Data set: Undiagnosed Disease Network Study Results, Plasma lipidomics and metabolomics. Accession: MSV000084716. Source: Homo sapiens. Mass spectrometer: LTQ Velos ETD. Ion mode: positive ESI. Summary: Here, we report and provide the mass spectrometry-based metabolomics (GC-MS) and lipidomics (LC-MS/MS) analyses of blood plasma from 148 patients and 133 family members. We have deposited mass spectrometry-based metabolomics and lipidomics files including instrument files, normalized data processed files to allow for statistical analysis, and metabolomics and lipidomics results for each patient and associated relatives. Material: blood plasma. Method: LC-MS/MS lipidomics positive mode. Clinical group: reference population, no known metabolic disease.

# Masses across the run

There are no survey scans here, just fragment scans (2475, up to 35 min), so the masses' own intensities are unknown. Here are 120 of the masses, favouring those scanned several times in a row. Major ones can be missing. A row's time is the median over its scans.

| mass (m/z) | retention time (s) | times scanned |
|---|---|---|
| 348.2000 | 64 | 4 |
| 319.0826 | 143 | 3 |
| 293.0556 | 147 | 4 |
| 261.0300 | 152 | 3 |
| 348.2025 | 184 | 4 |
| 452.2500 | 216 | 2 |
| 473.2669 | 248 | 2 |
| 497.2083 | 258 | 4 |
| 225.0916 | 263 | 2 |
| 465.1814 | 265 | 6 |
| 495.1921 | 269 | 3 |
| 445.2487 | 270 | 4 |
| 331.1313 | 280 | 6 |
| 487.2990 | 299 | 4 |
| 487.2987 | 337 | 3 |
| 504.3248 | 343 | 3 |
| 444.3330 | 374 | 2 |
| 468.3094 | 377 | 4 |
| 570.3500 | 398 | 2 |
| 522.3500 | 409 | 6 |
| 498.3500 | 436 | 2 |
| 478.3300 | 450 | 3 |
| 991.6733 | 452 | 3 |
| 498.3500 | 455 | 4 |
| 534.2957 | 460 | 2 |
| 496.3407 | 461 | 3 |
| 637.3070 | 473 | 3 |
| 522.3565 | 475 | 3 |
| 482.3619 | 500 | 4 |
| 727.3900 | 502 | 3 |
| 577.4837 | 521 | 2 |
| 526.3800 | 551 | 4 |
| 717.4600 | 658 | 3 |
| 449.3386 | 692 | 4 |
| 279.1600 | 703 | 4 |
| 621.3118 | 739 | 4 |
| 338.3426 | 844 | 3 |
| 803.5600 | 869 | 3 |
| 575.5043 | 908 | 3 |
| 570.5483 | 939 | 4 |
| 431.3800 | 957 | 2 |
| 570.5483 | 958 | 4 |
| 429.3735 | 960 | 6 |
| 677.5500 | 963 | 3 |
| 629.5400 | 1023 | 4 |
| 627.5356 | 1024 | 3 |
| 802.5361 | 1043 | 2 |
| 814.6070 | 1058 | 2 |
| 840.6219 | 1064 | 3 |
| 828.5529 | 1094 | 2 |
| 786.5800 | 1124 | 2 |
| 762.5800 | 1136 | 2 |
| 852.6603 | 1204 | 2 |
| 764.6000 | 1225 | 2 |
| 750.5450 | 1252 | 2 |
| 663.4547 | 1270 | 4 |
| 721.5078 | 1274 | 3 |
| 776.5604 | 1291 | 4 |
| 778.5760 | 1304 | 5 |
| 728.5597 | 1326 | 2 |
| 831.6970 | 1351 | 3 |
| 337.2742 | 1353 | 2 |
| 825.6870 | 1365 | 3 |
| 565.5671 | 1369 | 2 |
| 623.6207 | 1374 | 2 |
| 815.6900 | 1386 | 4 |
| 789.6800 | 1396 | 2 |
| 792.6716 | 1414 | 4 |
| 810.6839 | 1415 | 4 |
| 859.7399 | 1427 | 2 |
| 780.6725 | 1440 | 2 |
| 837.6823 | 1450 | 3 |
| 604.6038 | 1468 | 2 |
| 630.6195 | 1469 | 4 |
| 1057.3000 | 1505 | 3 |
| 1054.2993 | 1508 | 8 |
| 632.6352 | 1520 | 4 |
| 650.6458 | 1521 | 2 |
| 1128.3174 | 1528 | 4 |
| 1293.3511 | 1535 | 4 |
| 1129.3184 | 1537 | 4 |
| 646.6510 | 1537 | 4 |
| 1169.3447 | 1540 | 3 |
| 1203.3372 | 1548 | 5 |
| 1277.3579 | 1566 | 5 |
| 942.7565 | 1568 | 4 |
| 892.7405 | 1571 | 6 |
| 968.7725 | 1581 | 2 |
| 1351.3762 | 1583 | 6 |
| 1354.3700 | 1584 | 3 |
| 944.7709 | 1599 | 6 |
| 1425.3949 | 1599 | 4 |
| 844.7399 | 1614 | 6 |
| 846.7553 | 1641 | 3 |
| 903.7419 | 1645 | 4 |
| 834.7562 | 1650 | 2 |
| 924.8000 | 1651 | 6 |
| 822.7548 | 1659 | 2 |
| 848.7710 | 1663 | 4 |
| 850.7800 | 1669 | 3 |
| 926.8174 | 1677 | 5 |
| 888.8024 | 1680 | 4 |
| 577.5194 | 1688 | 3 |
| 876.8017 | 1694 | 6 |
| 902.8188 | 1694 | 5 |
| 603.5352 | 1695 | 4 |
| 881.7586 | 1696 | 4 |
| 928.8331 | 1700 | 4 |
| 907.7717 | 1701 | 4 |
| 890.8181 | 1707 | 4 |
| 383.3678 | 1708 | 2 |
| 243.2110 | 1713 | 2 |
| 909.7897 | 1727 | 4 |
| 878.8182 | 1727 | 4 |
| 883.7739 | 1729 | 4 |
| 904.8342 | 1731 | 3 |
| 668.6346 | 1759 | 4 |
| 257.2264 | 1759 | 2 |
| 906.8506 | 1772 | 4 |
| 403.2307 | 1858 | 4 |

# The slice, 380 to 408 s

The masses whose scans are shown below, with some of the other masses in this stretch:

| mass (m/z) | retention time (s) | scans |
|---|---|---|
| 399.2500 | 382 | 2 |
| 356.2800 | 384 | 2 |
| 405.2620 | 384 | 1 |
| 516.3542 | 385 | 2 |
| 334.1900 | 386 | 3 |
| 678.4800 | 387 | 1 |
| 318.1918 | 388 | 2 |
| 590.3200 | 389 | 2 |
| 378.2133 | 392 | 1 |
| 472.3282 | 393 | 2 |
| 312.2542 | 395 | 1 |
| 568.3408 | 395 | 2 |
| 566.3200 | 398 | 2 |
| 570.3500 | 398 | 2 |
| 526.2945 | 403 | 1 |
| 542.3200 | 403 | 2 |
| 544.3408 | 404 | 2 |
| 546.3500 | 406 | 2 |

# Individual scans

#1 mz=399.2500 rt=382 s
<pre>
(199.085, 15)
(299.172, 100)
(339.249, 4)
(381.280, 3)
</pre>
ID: Ion formula C18H40O7P+; adduct and structure open. This scan alone may not settle the call. Some main peaks are unassigned, so the spectrum may be mixed.

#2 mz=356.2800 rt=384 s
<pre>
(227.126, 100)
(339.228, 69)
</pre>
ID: Ion formula probably C20H38NO4+. This scan alone may not settle the call.

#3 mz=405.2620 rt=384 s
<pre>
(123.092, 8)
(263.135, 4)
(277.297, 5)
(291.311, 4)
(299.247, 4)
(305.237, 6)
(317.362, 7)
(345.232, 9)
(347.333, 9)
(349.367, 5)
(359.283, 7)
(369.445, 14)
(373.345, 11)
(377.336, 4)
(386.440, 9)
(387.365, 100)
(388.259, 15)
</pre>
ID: Ion formula probably C22H38NaO5+. This ion alone may not settle the call.

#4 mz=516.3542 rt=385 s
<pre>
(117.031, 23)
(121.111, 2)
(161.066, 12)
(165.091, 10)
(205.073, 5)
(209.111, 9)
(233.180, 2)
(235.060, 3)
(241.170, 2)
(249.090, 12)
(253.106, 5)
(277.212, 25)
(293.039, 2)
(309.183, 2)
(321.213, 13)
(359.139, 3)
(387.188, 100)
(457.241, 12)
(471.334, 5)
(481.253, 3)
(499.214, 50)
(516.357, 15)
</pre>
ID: Ion formula C27H50NO8+; adduct and structure open. This scan alone may not settle the call.

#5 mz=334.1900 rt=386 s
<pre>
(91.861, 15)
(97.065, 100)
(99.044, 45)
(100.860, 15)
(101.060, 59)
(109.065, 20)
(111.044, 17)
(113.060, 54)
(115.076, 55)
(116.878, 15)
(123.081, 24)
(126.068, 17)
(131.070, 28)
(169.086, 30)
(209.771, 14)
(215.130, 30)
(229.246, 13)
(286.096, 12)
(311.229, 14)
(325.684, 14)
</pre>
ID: Low-mass fragments fit 123.081 C8H11O+, 115.076 C6H11O2+, 113.060 C6H9O2+, 101.060 C5H9O2+, 97.065 C6H9O+.

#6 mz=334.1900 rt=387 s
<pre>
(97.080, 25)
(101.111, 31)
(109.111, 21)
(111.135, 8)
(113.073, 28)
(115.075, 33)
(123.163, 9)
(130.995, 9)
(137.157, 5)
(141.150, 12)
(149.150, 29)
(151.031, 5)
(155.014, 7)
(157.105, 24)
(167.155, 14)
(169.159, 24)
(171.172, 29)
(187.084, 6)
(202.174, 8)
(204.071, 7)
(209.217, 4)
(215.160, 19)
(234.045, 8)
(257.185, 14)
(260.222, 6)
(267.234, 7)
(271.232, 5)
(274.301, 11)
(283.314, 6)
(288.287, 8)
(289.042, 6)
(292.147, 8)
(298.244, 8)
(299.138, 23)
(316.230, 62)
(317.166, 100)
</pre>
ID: Low-mass fragments fit 169.159 C11H21O+, 167.155 C10H19N2+, 115.075 C6H11O2+.

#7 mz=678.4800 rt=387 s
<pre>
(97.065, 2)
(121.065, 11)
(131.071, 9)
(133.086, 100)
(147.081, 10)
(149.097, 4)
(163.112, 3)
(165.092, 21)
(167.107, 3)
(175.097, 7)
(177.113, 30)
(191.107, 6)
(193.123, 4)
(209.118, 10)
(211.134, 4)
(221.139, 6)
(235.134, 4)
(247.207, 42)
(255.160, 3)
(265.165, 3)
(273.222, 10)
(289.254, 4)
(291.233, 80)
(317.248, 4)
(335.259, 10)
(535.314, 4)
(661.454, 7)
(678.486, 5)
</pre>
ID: Tentatively CCCCCCCCCc1ccc(OCCOCCOCCOCCOCCOCCOCCOCCOCCOCCO)cc1 or a related isomer (C35H64O11, [M+NH4]+). Confidence 0.53. Class: Phenol ethers.
Assigned peaks: 678.486 C35H68NO11+ precursor; 661.454 C35H65O11+ (loss of NH3); 335.259 C21H35O3+; 291.233 C19H31O2+; 289.254 C20H33O+; 273.222 C19H29O+; 247.207 C17H27O+; 221.139 C10H21O5+; 211.134 C12H19O3+; 209.118 C12H17O3+; 191.107 C12H15O2+; 177.113 C8H17O4+; 175.097 C8H15O4+; 165.092 C10H13O2+; 149.097 C10H13O+; 147.081 C10H11O+; 133.086 C6H13O3+; 131.071 C6H11O3+; 121.065 C8H9O+
Ranked candidates for C35H64O11 [M+NH4]+: 34% CCCCCCCCCc1ccc(OCCOCCOCCOCCOCCOCCOCCOCCOCCOCCO)cc1; 6% CC(C)CC(C)CC(C)c1ccc(OCCOCCOCCOCCOCCOCCOCCOCCOCCOCCO)cc1; 6% CCC(C)CCC(CC)c1ccc(OCCOCCOCCOCCOCCOCCOCCOCCOCCOCCO)cc1; 4% CCCCCCC(C)(C)c1ccc(OCCOCCOCCOCCOCCOCCOCCOCCOCCOCCO)cc1; 3% CC(C)CCCCCCc1ccc(OCCOCCOCCOCCOCCOCCOCCOCCOCCOCCO)cc1; 47% something else

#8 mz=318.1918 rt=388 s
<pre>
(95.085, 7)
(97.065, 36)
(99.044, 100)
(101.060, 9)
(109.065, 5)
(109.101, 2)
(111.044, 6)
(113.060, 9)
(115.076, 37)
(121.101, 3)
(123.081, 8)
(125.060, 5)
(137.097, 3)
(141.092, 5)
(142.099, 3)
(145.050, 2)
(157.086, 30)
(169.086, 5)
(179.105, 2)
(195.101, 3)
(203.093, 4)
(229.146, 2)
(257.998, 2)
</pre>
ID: Ion C15H28NO6+, likely [M+NH4]+ of C15H24O6; structure open. Confidence 0.88.
Assigned peaks: 203.093 C9H15O5+; 169.086 C9H13O3+; 157.086 C8H13O3+; 141.092 C8H13O2+; 125.060 C7H9O2+; 123.081 C8H11O+; 115.076 C6H11O2+; 113.060 C6H9O2+; 111.044 C6H7O2+; 109.065 C7H9O+; 101.060 C5H9O2+; 99.044 C5H7O2+; 97.065 C6H9O+; 95.085 C7H11+
Ranked candidates for C15H24O6 [M+NH4]+: 11% CC=COC1C(C2COC(C)(C)O2)OC2OC(C)(C)OC21; 89% something else

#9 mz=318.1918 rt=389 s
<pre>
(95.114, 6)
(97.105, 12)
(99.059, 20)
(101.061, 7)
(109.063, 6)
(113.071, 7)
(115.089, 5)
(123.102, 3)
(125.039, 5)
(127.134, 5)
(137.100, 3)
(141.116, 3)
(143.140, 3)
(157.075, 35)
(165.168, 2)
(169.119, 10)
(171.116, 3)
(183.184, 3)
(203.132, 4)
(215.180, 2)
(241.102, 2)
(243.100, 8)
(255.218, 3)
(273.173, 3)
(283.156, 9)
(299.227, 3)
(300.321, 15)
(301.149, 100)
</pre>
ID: Ion formula C15H28NO6+; adduct and structure open. This scan alone may not settle the call. Some main peaks are unassigned, so the spectrum may be mixed.

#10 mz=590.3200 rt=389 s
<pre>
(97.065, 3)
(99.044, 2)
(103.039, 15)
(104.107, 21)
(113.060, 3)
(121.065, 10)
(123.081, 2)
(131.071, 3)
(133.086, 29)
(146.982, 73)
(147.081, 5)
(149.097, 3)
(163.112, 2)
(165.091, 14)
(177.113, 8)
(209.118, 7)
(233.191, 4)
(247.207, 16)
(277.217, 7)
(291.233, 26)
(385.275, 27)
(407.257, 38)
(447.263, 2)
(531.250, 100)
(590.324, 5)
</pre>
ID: Probably LPC 22:6, C30H50NO7P, as [M+Na]+. Confidence 0.73.
Assigned peaks: 590.324 C30H50NNaO7P+ precursor; 531.250 C27H41NaO7P+ (loss of C3H9N); 385.275 C25H37O3+; 291.233 C19H31O2+; 277.217 C18H29O2+; 247.207 C17H27O+; 233.191 C16H25O+; 209.118 C12H17O3+; 165.091 C10H13O2+; 147.081 C10H11O+; 146.982 C2H5NaO4P+; 121.065 C8H9O+; 104.107 C5H14NO+; 103.039 C4H7O3+

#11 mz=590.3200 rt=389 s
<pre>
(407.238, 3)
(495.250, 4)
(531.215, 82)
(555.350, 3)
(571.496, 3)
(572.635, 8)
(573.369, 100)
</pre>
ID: Ion formula probably C30H50NNaO7P+. This scan alone may not settle the call. Some main peaks are unassigned, so the spectrum may be mixed.

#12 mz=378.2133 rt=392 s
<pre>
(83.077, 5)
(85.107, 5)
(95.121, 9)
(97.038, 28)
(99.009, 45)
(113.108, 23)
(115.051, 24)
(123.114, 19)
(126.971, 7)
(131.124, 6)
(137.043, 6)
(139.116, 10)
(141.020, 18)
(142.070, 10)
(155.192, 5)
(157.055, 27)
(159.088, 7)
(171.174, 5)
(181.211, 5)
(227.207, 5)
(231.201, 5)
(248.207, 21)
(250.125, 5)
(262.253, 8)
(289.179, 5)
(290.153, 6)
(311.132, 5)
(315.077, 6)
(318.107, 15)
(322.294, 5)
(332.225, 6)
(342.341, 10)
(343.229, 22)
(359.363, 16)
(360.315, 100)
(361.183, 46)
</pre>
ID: Low-mass fragments fit 115.051 C4H7N2O2+, 113.108 C6H13N2+.

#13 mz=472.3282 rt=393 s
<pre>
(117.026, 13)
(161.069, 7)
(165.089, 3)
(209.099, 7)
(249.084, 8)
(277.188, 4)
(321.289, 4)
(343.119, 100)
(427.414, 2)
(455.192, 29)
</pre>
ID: Ion formula C25H46NO7+; adduct and structure open. This scan alone may not settle the call. Some main peaks are unassigned, so the spectrum may be mixed.

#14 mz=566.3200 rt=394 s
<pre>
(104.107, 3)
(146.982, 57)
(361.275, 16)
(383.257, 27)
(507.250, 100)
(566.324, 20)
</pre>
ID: Probably LPC 20:4, C28H50NO7P, as [M+Na]+. Confidence 0.89.
Assigned peaks: 566.324 C28H50NNaO7P+ precursor; 507.250 C25H41NaO7P+ (loss of C3H9N); 361.275 C23H37O3+; 146.982 C2H5NaO4P+

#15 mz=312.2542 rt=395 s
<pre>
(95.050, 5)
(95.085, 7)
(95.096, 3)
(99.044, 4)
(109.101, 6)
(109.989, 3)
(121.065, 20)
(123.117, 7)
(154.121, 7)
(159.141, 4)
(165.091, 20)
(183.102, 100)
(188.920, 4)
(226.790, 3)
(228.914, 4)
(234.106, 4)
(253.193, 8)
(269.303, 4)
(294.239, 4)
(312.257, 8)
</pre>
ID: [M+NH4]+ of C18H30O3, probably NP-40, CC(C)(C)CC(C)(C)c1ccc(OCCOCCO)cc1. Confidence 0.73.
Assigned peaks: 312.257 C18H34NO3+ precursor; 183.102 C10H15O3+ (piece *c1ccc(OCCOCCO)cc1); 165.091 C10H13O2+; 123.117 C9H15+; 121.065 C8H9O+; 109.101 C8H13+; 99.044 C5H7O2+; 95.085 C7H11+; 95.050 C6H7O+
Ranked candidates for C18H30O3 [M+NH4]+: 73% NP-40, CC(C)(C)CC(C)(C)c1ccc(OCCOCCO)cc1; 27% something else

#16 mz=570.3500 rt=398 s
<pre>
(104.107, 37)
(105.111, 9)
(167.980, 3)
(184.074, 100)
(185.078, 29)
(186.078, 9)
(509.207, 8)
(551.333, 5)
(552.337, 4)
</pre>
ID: Tentatively the lipid LPC 22:6 (C30H50NO7P, [M+H]+). The selected precursor is its M+2 isotope peak. Confidence 0.64.

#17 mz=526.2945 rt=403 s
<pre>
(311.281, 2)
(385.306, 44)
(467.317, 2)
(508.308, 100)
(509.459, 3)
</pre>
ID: Ion formula probably C30H36N7O2+. This scan alone may not settle the call. Some main peaks are unassigned, so the spectrum may be mixed.

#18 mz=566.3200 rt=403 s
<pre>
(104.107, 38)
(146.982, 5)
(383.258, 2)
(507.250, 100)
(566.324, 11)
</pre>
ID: Probably LPC 20:4, C28H50NO7P, as [M+Na]+. Confidence 0.89.
Assigned peaks: 566.324 C28H50NNaO7P+ precursor; 507.250 C25H41NaO7P+ (loss of C3H9N); 146.982 C2H5NaO4P+; 104.107 C5H14NO+

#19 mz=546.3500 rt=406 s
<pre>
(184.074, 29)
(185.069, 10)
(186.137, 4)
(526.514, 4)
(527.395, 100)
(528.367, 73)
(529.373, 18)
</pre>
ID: Ion formula probably C28H51NO7P+. The selected precursor is its M+2 isotope peak.

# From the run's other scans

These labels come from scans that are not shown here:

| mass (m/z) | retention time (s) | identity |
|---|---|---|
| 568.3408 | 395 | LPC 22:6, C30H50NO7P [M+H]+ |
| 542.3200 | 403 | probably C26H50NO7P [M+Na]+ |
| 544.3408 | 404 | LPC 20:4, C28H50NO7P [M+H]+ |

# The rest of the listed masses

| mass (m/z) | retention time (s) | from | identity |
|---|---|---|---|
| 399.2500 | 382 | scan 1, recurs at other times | probably C18H40O7P+ (the spectrum may be mixed) (perhaps background, or a peak's tail) |
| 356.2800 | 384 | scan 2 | tentatively C20H38NO4+, in a PEG-type series, so probably a contaminant |
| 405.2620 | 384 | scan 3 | tentatively C22H38NaO5+ |
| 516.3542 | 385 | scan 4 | probably C27H50NO8+ |
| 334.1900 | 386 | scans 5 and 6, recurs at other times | no label (perhaps background, or a peak's tail) |
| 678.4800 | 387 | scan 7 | tentatively CCCCCCCCCc1ccc(OCCOCCOCCOCCOCCOCCOCCOCCOCCOCCO)cc1 or an isomer, C35H64O11 [M+NH4]+, usually a lab contaminant |
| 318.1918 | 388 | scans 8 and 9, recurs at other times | probably C15H24O6 [M+NH4]+ (perhaps background, or a peak's tail) |
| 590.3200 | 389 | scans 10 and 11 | likely LPC 22:6, C30H50NO7P [M+Na]+ |
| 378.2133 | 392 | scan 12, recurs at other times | no label (perhaps background, or a peak's tail) |
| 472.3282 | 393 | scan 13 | probably C25H46NO7+ (the spectrum may be mixed) |
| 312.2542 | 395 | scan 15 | likely NP-40, C18H30O3 [M+NH4]+, usually a lab contaminant |
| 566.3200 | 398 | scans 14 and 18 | likely LPC 20:4, C28H50NO7P [M+Na]+ |
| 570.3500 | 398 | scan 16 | perhaps an isotope peak of C30H51NO7P+ |
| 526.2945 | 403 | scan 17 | tentatively C30H36N7O2+ (the spectrum may be mixed) |
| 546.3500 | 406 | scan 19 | perhaps an isotope peak of C28H51NO7P+ |